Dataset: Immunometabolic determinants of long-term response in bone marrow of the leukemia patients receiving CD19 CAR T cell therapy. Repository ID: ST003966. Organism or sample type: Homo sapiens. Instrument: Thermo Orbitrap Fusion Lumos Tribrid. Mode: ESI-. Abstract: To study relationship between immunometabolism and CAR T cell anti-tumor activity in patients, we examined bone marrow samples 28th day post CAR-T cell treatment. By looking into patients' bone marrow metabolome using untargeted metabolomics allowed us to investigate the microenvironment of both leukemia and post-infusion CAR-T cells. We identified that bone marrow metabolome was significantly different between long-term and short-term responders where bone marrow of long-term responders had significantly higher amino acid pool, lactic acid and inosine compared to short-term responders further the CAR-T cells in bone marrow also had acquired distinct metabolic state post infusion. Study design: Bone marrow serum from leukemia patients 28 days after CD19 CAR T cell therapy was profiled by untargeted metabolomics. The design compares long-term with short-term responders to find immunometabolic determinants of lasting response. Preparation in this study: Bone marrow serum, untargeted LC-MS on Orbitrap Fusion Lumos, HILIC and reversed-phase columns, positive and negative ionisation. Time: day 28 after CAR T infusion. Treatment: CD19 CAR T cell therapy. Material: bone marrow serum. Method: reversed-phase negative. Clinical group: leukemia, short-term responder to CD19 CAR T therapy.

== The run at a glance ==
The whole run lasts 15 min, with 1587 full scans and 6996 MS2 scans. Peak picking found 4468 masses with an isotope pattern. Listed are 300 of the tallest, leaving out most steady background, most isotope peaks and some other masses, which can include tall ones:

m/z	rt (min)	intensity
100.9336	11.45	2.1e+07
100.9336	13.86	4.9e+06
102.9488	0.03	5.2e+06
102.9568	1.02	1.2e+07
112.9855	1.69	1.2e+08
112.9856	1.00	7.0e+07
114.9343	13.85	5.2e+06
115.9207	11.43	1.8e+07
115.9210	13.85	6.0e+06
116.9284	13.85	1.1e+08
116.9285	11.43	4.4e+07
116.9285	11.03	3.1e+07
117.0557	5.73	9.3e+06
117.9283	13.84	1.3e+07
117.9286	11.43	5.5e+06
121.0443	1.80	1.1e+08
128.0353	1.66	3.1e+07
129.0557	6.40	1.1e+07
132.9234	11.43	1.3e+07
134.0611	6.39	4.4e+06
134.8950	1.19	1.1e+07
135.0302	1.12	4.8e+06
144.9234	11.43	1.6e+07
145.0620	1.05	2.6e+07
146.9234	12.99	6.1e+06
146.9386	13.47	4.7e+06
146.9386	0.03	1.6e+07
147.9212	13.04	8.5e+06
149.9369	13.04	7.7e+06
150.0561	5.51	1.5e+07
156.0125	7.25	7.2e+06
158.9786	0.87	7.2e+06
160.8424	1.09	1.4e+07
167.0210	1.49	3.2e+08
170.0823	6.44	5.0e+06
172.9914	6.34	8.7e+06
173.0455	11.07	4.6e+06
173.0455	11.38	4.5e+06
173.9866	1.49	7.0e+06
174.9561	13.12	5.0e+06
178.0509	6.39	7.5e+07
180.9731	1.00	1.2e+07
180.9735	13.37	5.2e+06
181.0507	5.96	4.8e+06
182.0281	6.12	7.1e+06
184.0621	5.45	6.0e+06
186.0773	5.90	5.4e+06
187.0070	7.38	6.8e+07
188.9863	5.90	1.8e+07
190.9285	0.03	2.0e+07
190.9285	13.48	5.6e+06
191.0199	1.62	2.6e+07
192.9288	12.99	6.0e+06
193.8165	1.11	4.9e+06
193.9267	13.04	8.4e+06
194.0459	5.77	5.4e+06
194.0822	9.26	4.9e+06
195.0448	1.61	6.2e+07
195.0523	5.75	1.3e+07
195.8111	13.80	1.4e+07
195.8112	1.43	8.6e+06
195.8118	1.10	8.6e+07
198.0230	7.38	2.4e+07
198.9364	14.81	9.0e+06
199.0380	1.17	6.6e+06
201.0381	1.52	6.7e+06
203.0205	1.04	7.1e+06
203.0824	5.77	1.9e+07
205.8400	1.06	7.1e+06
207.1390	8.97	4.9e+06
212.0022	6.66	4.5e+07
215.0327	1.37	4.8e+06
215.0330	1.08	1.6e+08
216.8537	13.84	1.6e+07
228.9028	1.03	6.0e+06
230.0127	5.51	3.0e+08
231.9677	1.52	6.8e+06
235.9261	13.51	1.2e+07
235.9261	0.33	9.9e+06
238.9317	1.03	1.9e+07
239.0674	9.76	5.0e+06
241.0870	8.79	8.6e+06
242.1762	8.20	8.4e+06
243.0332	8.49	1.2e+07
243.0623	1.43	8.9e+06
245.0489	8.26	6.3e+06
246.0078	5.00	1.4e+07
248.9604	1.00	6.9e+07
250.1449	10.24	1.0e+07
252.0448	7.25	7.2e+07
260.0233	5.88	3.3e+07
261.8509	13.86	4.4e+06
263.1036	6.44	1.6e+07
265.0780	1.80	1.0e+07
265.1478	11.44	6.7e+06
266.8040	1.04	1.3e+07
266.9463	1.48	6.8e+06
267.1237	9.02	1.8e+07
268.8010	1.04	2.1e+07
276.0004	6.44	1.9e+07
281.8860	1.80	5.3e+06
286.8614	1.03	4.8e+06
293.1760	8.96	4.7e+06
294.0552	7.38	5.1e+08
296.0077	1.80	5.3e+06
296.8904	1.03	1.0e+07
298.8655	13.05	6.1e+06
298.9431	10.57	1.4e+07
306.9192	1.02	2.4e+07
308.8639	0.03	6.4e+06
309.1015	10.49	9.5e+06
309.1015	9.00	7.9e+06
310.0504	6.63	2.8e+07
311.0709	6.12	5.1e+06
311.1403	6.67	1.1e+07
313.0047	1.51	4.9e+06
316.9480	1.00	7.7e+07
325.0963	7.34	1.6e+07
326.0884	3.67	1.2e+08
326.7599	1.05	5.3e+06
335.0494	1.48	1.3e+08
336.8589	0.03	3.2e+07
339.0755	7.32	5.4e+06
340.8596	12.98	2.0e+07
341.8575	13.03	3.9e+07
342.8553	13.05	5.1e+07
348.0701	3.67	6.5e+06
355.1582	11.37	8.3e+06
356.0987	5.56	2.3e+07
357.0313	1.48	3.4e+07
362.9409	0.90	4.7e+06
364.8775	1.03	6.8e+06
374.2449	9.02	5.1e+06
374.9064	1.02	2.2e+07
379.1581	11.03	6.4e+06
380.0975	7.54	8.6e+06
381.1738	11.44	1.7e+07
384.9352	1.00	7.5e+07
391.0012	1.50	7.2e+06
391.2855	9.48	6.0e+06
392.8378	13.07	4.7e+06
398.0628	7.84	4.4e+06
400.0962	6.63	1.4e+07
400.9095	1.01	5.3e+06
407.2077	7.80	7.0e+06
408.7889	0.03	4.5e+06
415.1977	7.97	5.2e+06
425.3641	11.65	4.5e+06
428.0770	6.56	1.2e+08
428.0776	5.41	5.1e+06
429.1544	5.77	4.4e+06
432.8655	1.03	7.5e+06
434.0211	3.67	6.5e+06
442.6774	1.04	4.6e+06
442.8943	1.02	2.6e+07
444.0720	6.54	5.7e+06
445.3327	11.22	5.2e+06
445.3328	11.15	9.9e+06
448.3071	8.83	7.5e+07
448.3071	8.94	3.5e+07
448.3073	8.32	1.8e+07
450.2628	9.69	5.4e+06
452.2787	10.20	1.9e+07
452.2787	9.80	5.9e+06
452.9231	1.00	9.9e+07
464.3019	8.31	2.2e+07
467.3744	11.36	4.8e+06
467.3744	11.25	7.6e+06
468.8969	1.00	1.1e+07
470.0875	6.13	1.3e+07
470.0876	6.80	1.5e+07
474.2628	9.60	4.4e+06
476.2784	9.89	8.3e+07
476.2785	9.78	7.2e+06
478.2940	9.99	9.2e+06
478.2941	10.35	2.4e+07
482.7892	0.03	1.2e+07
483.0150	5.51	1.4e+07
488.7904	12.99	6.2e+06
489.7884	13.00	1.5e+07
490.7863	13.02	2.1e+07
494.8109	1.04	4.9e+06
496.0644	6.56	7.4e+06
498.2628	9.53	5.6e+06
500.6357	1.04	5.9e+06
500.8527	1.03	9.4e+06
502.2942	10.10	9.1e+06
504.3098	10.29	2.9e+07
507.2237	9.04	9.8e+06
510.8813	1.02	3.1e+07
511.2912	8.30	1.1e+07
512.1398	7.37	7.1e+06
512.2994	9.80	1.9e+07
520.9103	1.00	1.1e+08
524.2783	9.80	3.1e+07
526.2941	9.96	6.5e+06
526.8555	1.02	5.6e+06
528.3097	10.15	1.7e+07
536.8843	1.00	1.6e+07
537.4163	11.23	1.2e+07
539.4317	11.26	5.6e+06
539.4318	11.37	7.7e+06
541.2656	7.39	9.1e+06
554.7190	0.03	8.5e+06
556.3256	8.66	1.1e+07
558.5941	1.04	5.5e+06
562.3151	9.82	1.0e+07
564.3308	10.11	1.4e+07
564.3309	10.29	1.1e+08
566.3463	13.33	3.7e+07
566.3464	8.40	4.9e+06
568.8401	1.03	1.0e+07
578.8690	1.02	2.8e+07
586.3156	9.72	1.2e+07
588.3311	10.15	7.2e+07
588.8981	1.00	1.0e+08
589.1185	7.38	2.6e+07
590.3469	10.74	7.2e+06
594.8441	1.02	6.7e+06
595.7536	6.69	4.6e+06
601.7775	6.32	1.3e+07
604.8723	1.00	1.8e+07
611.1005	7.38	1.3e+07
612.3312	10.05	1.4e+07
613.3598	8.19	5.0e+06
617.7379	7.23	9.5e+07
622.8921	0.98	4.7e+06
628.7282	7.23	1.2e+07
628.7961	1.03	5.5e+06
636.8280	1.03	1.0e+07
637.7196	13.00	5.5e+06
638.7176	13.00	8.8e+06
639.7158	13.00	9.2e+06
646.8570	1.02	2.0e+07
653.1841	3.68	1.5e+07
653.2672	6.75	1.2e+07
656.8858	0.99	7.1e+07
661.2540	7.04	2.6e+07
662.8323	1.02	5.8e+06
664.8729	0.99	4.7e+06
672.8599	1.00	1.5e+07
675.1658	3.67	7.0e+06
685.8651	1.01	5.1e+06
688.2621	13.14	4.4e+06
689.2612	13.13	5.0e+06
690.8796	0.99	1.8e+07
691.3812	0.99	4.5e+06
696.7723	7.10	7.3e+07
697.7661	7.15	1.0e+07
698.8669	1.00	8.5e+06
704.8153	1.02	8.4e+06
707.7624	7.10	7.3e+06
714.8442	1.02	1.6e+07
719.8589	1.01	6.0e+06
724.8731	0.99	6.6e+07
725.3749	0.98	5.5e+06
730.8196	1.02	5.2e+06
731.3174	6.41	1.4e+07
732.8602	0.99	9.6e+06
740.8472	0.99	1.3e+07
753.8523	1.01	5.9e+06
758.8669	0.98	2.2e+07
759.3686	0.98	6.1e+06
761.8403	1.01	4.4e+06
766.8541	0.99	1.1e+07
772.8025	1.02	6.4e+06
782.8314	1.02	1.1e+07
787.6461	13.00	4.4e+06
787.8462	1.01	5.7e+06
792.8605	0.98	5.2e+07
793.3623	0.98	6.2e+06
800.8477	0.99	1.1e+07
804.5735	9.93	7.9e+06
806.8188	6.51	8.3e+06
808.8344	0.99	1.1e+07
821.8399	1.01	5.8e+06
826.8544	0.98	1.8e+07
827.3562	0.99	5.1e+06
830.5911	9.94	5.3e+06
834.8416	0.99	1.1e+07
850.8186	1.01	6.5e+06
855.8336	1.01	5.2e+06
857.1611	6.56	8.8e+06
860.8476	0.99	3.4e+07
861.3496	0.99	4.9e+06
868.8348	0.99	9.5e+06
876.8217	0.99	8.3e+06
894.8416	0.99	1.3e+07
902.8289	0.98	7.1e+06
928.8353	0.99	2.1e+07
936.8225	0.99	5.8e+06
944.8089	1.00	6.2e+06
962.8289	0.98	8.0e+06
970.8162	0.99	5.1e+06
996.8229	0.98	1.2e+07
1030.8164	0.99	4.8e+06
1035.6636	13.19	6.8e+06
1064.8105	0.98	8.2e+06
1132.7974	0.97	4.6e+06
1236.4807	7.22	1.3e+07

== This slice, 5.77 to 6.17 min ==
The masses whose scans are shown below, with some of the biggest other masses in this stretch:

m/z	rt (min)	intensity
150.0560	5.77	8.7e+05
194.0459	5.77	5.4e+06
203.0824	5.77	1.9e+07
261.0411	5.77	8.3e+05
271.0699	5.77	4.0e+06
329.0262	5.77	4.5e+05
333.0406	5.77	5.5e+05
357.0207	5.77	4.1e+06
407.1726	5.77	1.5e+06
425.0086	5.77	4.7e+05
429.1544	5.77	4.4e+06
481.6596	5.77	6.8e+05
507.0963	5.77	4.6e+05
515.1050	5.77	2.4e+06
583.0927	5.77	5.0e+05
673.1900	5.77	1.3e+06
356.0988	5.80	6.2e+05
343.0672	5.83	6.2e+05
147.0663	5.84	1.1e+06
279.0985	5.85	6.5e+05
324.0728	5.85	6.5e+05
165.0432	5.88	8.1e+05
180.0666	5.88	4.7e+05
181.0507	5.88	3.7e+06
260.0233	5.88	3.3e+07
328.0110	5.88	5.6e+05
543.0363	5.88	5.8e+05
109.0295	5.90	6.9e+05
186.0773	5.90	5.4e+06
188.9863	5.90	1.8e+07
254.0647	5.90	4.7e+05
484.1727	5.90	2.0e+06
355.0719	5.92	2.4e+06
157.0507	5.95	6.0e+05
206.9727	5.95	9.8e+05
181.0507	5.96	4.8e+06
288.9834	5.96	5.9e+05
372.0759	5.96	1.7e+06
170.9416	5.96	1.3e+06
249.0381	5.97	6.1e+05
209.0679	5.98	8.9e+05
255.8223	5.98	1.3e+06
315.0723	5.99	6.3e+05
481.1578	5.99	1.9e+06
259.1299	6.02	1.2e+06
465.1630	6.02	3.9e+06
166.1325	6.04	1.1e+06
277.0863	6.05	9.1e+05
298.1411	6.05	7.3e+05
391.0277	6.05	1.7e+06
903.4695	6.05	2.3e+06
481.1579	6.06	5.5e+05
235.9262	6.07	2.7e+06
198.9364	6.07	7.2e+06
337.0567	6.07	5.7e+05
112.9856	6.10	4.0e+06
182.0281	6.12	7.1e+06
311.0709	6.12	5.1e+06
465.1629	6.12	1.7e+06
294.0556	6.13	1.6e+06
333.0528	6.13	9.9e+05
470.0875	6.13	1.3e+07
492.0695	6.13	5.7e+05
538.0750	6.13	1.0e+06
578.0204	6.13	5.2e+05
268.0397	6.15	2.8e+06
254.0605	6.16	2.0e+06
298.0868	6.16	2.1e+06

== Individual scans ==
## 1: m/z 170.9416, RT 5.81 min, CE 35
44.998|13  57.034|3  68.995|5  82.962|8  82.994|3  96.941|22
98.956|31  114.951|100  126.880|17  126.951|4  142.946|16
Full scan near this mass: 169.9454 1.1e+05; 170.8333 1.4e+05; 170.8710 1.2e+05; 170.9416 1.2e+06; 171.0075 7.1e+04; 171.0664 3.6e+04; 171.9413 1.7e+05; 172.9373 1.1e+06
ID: Reads as inorganic or metal-containing ion. (p = 0.80)

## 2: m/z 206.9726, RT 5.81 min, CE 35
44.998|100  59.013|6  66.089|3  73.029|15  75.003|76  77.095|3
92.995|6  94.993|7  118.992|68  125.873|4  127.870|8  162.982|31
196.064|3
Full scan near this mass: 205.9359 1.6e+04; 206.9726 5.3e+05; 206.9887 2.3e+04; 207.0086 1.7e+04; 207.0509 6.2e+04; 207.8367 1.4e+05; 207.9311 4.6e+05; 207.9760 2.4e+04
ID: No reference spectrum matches. No formula scored well. Precursor loses CO2 to 162.982.

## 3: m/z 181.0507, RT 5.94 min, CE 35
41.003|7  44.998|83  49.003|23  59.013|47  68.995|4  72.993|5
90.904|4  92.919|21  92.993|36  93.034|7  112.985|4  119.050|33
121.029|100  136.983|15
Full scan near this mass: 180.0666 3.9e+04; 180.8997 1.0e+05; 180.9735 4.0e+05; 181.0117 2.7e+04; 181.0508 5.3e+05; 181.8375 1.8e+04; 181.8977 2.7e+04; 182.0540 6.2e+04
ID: Composition C9H9O4-; not identified further. (p = 1.00).
Fragment ions:
  121.029: C7H5O2-
  119.050: C8H7O-
  93.034: C6H5O-
  72.993: C2HO3-
  59.013: C2H3O2-
  44.998: CHO2-
  41.003: C2HO-

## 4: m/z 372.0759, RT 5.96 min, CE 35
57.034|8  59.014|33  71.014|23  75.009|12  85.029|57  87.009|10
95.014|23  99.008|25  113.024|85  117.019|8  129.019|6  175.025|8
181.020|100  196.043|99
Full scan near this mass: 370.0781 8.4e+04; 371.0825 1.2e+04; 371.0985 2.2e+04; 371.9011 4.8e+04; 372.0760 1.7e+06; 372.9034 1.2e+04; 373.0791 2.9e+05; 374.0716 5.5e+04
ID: [M-H]- of C15H19NO8S; a weak lead is CSc1cc(NC(C)=O)ccc1OC1OC(C(=O)O)C(O)C(O)C1O or something close to it. (p = 0.65).
Fragment ions:
  196.043: C9H10NO2S-
  181.020: C8H7NO2S-•
  175.025: C6H7O6-
  129.019: C5H5O4-
  117.019: C4H5O4-
  113.024: C5H5O3-
  99.008: C4H3O3-
  95.014: C5H3O2-
  87.009: C3H3O3-
  85.029: C4H5O2-
  75.009: C2H3O3-
  71.014: C3H3O2-
  59.014: C2H3O2-
  57.034: C3H5O-

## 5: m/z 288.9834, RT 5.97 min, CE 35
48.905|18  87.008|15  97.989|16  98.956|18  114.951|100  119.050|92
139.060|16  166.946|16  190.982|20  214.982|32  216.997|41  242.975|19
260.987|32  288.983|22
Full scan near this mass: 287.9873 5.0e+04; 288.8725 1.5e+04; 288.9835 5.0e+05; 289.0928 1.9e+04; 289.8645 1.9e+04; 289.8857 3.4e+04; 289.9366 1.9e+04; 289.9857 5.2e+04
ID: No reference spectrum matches. No formula scored well. Precursor loses CO to 260.987, CH2O2 to 242.975, C2H2O3 to 214.982.

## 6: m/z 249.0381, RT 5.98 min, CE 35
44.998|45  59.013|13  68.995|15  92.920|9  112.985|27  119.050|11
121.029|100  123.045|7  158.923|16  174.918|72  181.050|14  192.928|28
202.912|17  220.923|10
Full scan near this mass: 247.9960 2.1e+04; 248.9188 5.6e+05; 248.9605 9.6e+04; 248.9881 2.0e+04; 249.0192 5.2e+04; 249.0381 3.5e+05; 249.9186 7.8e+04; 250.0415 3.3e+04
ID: Likely formula C9H10O4 ([M-H+HCOONa]-, ion C10H10NaO6-). Another ion of the same compound would help confirm this. (p = 0.91).
Fragment ions:
  181.050: C9H9O4-
  123.045: C7H7O2-
  121.029: C7H5O2-
  119.050: C8H7O-
  112.985: C2H2NaO4-
  68.995: CH2NaO2-
  59.013: C2H3O2-
  44.998: CHO2-

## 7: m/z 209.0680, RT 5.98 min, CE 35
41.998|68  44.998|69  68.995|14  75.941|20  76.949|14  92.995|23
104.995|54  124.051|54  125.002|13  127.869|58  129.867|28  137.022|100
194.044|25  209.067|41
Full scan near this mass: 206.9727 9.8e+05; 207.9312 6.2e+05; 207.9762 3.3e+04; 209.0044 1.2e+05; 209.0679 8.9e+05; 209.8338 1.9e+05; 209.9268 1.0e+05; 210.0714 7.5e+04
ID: Likely 1,3,7-trimethyluric acid, Cn1c(=O)c2c(nc(O)n2C)n(C)c1=O or a close isomer (C8H10N4O3, [M-H]-). (p = 0.88). Class: Imidazopyrimidines.
Fragment ions:
  209.067: C8H9N4O3- (precursor)
  194.044: C7H6N4O3-•
  137.022: C5H3N3O2-•
  124.051: C5H6N3O-
  44.998: CHO2-
  41.998: CNO-
Possible structures for C8H10N4O3 [M-H]- (probability):
  1,3,7-trimethyluric acid, Cn1c(=O)c2c(nc(O)n2C)n(C)c1=O (39%)
  1,7,9-trimethyl-3H-purine-2,6,8-trione, Cn1c(=O)[nH]c2c(c1=O)n(C)c(=O)n2C (7%)
  1,3,9-trimethyluric acid, Cn1c(=O)c2[nH]c(=O)n(C)c2n(C)c1=O (4%)
  other (50%)

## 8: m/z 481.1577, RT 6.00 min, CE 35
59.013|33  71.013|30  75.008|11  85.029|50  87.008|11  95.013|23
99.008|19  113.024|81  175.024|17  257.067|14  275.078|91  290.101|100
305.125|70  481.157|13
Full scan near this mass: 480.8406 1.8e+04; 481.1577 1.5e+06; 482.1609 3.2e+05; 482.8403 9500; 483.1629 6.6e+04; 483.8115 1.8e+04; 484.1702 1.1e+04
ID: Likely formula C20H26N4O10 ([M-H]-, ion C20H25N4O10-). (p = 0.97).
Fragment ions:
  481.157: C20H25N4O10- (precursor)
  305.125: C16H19NO5-•
  290.101: C15H16NO5-
  275.078: C12H11N4O4-
  257.067: C12H9N4O3-
  175.024: C6H7O6-
  113.024: C5H5O3-
  99.008: C4H3O3-
  95.013: C5H3O2-
  87.008: C3H3O3-
  85.029: C4H5O2-
  75.008: C2H3O3-
  71.013: C3H3O2-
  59.013: C2H3O2-

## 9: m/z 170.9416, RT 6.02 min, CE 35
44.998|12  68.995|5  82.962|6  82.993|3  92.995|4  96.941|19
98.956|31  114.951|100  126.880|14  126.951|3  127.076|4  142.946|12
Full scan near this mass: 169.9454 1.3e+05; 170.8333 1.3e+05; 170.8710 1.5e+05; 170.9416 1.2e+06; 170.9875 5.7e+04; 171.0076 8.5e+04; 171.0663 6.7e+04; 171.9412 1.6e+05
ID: Reads as inorganic or metal-containing ion. (p = 0.80)

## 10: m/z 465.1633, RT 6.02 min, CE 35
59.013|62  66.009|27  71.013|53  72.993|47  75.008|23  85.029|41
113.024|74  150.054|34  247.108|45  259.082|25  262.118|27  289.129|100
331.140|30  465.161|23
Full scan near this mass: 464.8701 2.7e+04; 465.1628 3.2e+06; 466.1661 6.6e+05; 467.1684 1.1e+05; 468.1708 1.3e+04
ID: Likely formula C20H26N4O9 ([M-H]-, ion C20H25N4O9-). (p = 0.94). Class: Organooxygen compounds.
Fragment ions:
  465.161: C20H25N4O9- (precursor)
  331.140: C16H19N4O4-
  289.129: C14H17N4O3-
  262.118: C13H16N3O3-
  259.082: C12H11N4O3-
  247.108: C13H15N2O3-
  150.054: C6H6N4O-•
  113.024: C5H5O3-
  85.029: C4H5O2-
  75.008: C2H3O3-
  72.993: C2HO3-
  71.013: C3H3O2-
  59.013: C2H3O2-

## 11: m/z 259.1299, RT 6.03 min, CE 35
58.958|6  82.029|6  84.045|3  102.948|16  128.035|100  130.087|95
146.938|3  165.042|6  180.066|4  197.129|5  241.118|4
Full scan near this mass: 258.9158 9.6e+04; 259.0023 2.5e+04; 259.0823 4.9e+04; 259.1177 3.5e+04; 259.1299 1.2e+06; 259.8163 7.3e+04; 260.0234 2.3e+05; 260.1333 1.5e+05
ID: Level 2: gamma-Glutamylleucine | C11H20N2O5 | [M-H]- | CC(C)CC(N=C(O)CCC(N)C(=O)O)C(=O)O Isomers are not excluded.
Fragment ions:
  241.118: C11H17N2O4-
  197.129: C10H17N2O2-
  130.087: C6H12NO2-
  128.035: C5H6NO3-
  82.029: C4H4NO-

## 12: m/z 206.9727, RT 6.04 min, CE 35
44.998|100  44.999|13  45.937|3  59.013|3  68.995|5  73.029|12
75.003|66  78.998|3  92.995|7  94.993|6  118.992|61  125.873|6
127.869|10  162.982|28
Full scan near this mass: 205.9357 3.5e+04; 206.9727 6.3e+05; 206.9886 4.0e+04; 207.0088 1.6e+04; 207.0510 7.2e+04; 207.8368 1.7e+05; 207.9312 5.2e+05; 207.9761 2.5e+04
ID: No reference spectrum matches. No formula scored well. Precursor loses CO2 to 162.982.

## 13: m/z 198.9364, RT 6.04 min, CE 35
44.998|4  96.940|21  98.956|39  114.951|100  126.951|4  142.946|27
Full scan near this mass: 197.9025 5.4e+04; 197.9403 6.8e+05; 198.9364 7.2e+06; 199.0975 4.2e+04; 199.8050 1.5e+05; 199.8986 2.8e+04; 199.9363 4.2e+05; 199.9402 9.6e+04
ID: Reads as inorganic or metal-containing ion. (p = 0.80)

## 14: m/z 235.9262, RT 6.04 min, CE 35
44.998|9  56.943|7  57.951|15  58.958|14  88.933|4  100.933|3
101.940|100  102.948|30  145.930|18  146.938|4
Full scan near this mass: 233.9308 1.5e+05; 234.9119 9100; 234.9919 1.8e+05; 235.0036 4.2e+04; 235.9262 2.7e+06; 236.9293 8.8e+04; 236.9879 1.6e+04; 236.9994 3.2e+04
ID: Reads as inorganic or metal-containing ion. (p = 0.80)

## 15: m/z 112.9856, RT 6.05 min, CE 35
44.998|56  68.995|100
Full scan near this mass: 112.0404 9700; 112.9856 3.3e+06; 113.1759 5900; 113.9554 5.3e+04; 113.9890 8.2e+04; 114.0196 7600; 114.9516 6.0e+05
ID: Likely Trifluoroacetic acid, O=C(O)C(F)(F)F (C2HF3O2, [M-H]-). (p = 0.81).
Fragment ions:
  68.995: CF3-
Possible structures for C2HF3O2 [M-H]- (probability):
  Trifluoroacetic acid, O=C(O)C(F)(F)F (81%)
  other (19%)

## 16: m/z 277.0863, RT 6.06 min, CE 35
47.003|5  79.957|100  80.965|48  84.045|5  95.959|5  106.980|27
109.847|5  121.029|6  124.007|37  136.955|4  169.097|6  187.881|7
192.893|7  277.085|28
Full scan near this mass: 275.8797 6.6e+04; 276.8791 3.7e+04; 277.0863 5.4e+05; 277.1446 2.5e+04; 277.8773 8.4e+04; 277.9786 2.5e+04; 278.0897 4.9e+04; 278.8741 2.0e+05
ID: Likely formula C10H18N2O5S ([M-H]-, ion C10H17N2O5S-). (p = 0.97).
Fragment ions:
  277.085: C10H17N2O5S- (precursor)
  169.097: C8H13N2O2-
  136.955: C2HO5S-
  124.007: C2H6NO3S-
  121.029: C7H5O2-
  106.980: C2H3O3S-
  84.045: C4H6NO-
  80.965: HO3S-
Possible structures for C10H18N2O5S [M-H]- (probability):
  O=C(CCCNC(=O)C1CC1)NCCS(=O)(=O)O (in silico) (7%)
  C=C(C)C(=O)NCCCC(=O)NCCS(=O)(=O)O (in silico) (5%)
  other (88%)

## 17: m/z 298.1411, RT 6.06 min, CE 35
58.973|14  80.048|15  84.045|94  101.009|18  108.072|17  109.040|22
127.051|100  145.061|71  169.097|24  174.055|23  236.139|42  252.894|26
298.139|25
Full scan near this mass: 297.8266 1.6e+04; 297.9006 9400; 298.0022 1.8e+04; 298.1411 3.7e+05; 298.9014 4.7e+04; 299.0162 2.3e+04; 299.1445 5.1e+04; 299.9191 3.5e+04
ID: Likely formula C13H21N3O5 ([M-H]-, ion C13H20N3O5-). (p = 0.96).
Fragment ions:
  298.139: C13H20N3O5- (precursor)
  236.139: C12H18N3O2-
  174.055: C10H8NO2-
  169.097: C8H13N2O2-
  145.061: C5H9N2O3-
  127.051: C5H7N2O2-
  109.040: C5H5N2O-
  84.045: C4H6NO-

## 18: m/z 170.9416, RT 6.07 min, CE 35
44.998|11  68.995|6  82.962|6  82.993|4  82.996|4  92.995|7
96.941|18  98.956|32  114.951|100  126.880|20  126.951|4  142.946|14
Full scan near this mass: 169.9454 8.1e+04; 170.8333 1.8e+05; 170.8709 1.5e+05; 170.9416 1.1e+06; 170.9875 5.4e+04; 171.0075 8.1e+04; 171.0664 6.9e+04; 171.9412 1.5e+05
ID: Reads as inorganic or metal-containing ion. (p = 0.80)

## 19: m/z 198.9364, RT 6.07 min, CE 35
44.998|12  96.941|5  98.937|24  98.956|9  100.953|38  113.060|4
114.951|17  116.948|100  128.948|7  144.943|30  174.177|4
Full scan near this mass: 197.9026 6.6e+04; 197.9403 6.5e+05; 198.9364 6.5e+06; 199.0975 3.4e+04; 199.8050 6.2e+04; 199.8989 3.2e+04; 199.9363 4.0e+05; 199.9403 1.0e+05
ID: Reads as inorganic or metal-containing ion. (p = 0.80)

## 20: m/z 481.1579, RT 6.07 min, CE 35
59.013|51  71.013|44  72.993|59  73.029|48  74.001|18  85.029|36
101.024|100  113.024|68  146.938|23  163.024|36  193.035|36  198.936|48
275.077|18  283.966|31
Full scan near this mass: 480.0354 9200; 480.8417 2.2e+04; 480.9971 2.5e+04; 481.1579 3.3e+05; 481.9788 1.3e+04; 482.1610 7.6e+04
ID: Likely formula C20H26N4O10 ([M-H]-, ion C20H25N4O10-). A better scan would help confirm this. (p = 0.90).
Fragment ions:
  275.077: C12H11N4O4-
  193.035: C6H9O7-
  113.024: C5H5O3-
  101.024: C4H5O3-
  85.029: C4H5O2-
  73.029: C3H5O2-
  72.993: C2HO3-
  71.013: C3H3O2-
  59.013: C2H3O2-

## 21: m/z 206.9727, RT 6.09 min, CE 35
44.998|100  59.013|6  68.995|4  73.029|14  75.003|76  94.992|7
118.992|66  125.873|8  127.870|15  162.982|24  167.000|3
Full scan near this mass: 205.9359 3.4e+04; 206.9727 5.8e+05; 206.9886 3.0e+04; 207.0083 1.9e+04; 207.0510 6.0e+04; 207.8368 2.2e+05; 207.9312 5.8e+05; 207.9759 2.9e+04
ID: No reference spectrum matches. No formula scored well. Precursor loses CO2 to 162.982.

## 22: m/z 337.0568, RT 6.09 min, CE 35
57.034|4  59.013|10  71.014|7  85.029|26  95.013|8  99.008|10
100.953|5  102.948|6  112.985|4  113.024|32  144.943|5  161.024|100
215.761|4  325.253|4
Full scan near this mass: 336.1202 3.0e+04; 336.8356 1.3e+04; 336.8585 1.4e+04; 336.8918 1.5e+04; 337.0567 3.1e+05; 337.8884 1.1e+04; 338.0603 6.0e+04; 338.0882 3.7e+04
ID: C15H13O9- fits the precursor's mass; [M-H]- of C15H14O9. Structure not assigned.
Fragment ions:
  161.024: C9H5O3-
  113.024: C5H5O3-
  99.008: C4H3O3-
  95.013: C5H3O2-
  85.029: C4H5O2-
  71.014: C3H3O2-
  59.013: C2H3O2-
  57.034: C3H5O-

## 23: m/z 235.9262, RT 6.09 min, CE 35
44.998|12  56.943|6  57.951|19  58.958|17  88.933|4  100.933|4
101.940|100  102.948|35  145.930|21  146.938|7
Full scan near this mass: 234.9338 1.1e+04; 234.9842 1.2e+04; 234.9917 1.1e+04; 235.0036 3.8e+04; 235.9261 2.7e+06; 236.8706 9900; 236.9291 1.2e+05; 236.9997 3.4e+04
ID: Reads as inorganic or metal-containing ion. (p = 0.80)

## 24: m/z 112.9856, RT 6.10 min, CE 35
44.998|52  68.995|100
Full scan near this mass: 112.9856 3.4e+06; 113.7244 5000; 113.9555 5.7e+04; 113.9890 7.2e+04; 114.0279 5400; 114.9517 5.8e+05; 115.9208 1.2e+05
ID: Likely Trifluoroacetic acid, O=C(O)C(F)(F)F (C2HF3O2, [M-H]-). (p = 0.81).
Fragment ions:
  68.995: CF3-
Possible structures for C2HF3O2 [M-H]- (probability):
  Trifluoroacetic acid, O=C(O)C(F)(F)F (81%)
  other (19%)

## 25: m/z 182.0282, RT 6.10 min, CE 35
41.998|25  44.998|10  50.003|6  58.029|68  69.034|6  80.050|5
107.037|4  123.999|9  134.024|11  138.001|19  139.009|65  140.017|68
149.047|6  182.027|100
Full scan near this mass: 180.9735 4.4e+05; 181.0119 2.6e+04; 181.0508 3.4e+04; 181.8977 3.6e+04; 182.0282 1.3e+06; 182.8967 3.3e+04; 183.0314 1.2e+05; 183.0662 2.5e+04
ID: Composition C8H8NO2S-; not identified further. May be an in-source fragment. (p = 1.00).
Fragment ions:
  182.027: C8H8NO2S- (precursor)
  140.017: C6H6NOS-
  139.009: C6H5NOS-•
  138.001: C6H4NOS-
  134.024: C7H4NO2-
  123.999: C6H4OS-•
  80.050: C5H6N-
  69.034: C4H5O-
  58.029: C2H4NO-
  50.003: C3N-
  44.998: CHO2-
  41.998: CNO-

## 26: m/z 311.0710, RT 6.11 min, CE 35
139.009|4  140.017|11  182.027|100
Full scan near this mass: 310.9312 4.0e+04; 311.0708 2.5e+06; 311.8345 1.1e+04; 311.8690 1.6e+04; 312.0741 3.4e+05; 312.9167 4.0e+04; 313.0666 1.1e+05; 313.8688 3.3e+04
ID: Likely Acetaminophen mercapturate, CC(=O)Nc1ccc(O)c(SCC(NC(C)=O)C(=O)O)c1 (C13H16N2O5S, [M-H]-). (p = 0.70).
Fragment ions:
  182.027: C8H8NO2S- from *Sc1cc(NC(C)=O)ccc1O
  140.017: C6H6NOS-
Possible structures for C13H16N2O5S [M-H]- (probability):
  Acetaminophen mercapturate, CC(=O)Nc1ccc(O)c(SCC(NC(C)=O)C(=O)O)c1 (70%)
  other (30%)

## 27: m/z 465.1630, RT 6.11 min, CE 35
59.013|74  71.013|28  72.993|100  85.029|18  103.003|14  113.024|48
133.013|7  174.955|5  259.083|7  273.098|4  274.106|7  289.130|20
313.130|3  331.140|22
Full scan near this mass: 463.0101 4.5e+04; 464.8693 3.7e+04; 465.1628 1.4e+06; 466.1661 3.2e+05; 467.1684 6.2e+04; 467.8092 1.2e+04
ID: Likely formula C20H26N4O9 ([M-H]-, ion C20H25N4O9-). (p = 0.91).
Fragment ions:
  331.140: C16H19N4O4-
  289.130: C14H17N4O3-
  273.098: C13H13N4O3-
  259.083: C12H11N4O3-
  133.013: C4H5O5-
  113.024: C5H5O3-
  103.003: C3H3O4-
  85.029: C4H5O2-
  72.993: C2HO3-
  71.013: C3H3O2-
  59.013: C2H3O2-

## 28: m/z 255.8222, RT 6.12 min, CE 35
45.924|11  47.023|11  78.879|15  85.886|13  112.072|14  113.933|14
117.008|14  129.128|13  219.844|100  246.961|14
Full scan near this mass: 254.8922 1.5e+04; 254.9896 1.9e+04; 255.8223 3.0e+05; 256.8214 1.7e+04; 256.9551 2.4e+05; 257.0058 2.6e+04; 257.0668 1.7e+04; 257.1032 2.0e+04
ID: Reads as inorganic or metal-containing ion. (p = 0.65)

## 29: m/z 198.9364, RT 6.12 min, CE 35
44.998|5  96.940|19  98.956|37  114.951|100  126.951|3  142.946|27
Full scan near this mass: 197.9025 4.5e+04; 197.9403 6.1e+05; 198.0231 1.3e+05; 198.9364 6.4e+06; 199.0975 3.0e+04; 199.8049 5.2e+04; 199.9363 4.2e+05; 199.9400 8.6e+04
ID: Reads as inorganic or metal-containing ion. (p = 0.80)

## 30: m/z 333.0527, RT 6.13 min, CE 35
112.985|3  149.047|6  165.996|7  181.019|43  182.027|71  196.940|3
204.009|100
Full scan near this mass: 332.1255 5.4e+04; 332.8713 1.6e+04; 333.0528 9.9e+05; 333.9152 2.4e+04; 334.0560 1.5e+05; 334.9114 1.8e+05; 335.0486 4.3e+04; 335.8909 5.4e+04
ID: Comes out with scan 26, and together they fit one molecule, C13H16N2O5S, as [M-H]- there and [M+Na-2H]- here. [M+Na-2H]- of C13H16N2O5S; best candidate, uncertain: Acetaminophen mercapturate, CC(=O)Nc1ccc(O)c(SCC(NC(C)=O)C(=O)O)c1. (p = 0.65). Class: Carboxylic acids and derivatives. Another ion of the same compound would help confirm this.
Fragment ions:
  204.009: C8H7NNaO2S-
  182.027: C8H8NO2S-
  181.019: C8H7NO2S-•
  165.996: C7H4NO2S-

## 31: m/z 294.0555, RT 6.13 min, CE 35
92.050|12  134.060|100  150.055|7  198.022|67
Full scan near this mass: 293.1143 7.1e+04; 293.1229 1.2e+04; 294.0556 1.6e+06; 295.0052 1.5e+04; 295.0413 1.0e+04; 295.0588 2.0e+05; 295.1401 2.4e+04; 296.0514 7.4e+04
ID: Composition C12H12N3O4S-; not identified further. (p = 1.00).
Fragment ions:
  198.022: C8H8NO3S-
  150.055: C8H8NO2-
  134.060: C8H8NO-
  92.050: C6H6N-

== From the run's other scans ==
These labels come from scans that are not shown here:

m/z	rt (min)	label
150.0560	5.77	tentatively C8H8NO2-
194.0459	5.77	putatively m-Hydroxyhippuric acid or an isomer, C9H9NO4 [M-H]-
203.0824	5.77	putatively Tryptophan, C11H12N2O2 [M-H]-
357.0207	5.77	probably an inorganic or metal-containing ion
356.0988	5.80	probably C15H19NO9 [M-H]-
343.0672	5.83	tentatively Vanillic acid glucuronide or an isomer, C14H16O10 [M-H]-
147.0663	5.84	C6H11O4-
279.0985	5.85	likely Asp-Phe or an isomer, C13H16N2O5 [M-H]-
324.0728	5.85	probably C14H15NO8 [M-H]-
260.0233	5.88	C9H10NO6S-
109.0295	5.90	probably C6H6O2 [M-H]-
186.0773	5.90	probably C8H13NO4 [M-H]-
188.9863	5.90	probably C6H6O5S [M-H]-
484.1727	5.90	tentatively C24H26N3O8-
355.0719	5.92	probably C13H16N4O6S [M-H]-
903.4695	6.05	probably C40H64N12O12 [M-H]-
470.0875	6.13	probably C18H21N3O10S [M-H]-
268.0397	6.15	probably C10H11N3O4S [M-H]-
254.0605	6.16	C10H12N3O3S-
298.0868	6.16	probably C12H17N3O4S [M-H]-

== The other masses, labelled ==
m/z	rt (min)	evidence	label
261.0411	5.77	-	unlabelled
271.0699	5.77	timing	probably [M-H+HCOONa]- of the molecule that gives 203.0824 (putatively Tryptophan)
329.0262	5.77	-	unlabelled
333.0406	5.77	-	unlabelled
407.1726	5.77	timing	probably [2M-H]- of the molecule that gives 203.0824 (putatively Tryptophan)
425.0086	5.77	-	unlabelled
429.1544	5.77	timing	probably [2M+Na-2H]- of the molecule that gives 203.0824 (putatively Tryptophan)
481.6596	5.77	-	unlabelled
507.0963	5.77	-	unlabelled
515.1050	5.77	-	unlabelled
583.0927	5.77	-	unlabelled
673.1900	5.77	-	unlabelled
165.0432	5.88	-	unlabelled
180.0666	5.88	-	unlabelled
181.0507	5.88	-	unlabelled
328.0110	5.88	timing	probably [M-H+HCOONa]- of the molecule that gives 260.0233 (C9H11NO6S)
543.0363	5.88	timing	probably [2M+Na-2H]- of the molecule that gives 260.0233 (C9H11NO6S)
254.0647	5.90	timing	probably [M-H+HCOONa]- of the molecule that gives 186.0773 (C8H13NO4)
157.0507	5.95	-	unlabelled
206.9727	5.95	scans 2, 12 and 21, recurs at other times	unlabelled (perhaps background, or a peak's tail)
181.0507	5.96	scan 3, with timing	probably [M-H]- of the molecule that gives 249.0381 (C9H10O4)
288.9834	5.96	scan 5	unlabelled
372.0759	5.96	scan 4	tentatively CSc1cc(NC(C)=O)ccc1OC1OC(C(=O)O)C(O)C(O)C1O or an isomer, C15H19NO8S [M-H]-
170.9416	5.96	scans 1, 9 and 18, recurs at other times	probably an inorganic or metal-containing ion (perhaps background, or a peak's tail)
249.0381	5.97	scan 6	probably C9H10O4 [M-H+HCOONa]-
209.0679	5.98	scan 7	likely 1,3,7-trimethyluric acid or an isomer, C8H10N4O3 [M-H]-
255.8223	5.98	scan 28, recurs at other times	probably an inorganic or metal-containing ion (perhaps background, or a peak's tail)
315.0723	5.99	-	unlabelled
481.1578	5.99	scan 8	probably C20H26N4O10 [M-H]-
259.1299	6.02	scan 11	putatively gamma-Glutamylleucine or an isomer, C11H20N2O5 [M-H]-
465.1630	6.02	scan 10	probably C20H26N4O9 [M-H]-
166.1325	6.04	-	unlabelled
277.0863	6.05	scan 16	probably C10H18N2O5S [M-H]-
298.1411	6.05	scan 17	probably C13H21N3O5 [M-H]-
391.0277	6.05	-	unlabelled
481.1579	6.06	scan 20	probably C20H26N4O10 [M-H]-
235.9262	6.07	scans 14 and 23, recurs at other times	probably an inorganic or metal-containing ion (perhaps background, or a peak's tail)
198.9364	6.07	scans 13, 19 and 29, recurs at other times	probably an inorganic or metal-containing ion (perhaps background, or a peak's tail)
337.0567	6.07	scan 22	probably C15H14O9 [M-H]-
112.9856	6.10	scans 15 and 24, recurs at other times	likely Trifluoroacetic acid, C2HF3O2 [M-H]-, usually a lab contaminant (perhaps background, or a peak's tail)
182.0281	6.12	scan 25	C8H8NO2S-
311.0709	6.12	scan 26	likely Acetaminophen mercapturate, C13H16N2O5S [M-H]-
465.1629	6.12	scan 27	probably C20H26N4O9 [M-H]-
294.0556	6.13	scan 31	C12H12N3O4S-
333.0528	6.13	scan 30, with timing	probably [M+Na-2H]- of the molecule that gives 311.0709 (likely Acetaminophen mercapturate)
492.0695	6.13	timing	probably [M+Na-2H]- of the molecule that gives 470.0875 (C18H21N3O10S)
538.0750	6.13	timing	probably [M-H+HCOONa]- of the molecule that gives 470.0875 (C18H21N3O10S)
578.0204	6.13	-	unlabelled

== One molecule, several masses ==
- At 5.77 min, 4 masses probably come from one molecule, putatively Tryptophan (C11H12N2O2): 203.0824 [M-H]-, 271.0699 [M-H+HCOONa]-, 407.1726 [2M-H]- and 429.1544 [2M+Na-2H]-.
- At 5.88 min, 3 masses probably come from one molecule, C9H11NO6S: 260.0233 [M-H]-, 328.0110 [M-H+HCOONa]- and 543.0363 [2M+Na-2H]-.
- At 5.90 min, 2 masses probably come from one molecule, C8H13NO4: 186.0773 [M-H]- and 254.0647 [M-H+HCOONa]-.
- At 5.97 min, 2 masses probably come from one molecule, C9H10O4: 249.0381 [M-H+HCOONa]- and 181.0507 [M-H]-.
- At 6.12 min, 2 masses probably come from one molecule, likely Acetaminophen mercapturate (C13H16N2O5S): 311.0709 [M-H]- and 333.0528 [M+Na-2H]-.
- At 6.13 min, 3 masses probably come from one molecule, C18H21N3O10S: 470.0875 [M-H]-, 492.0695 [M+Na-2H]- and 538.0750 [M-H+HCOONa]-.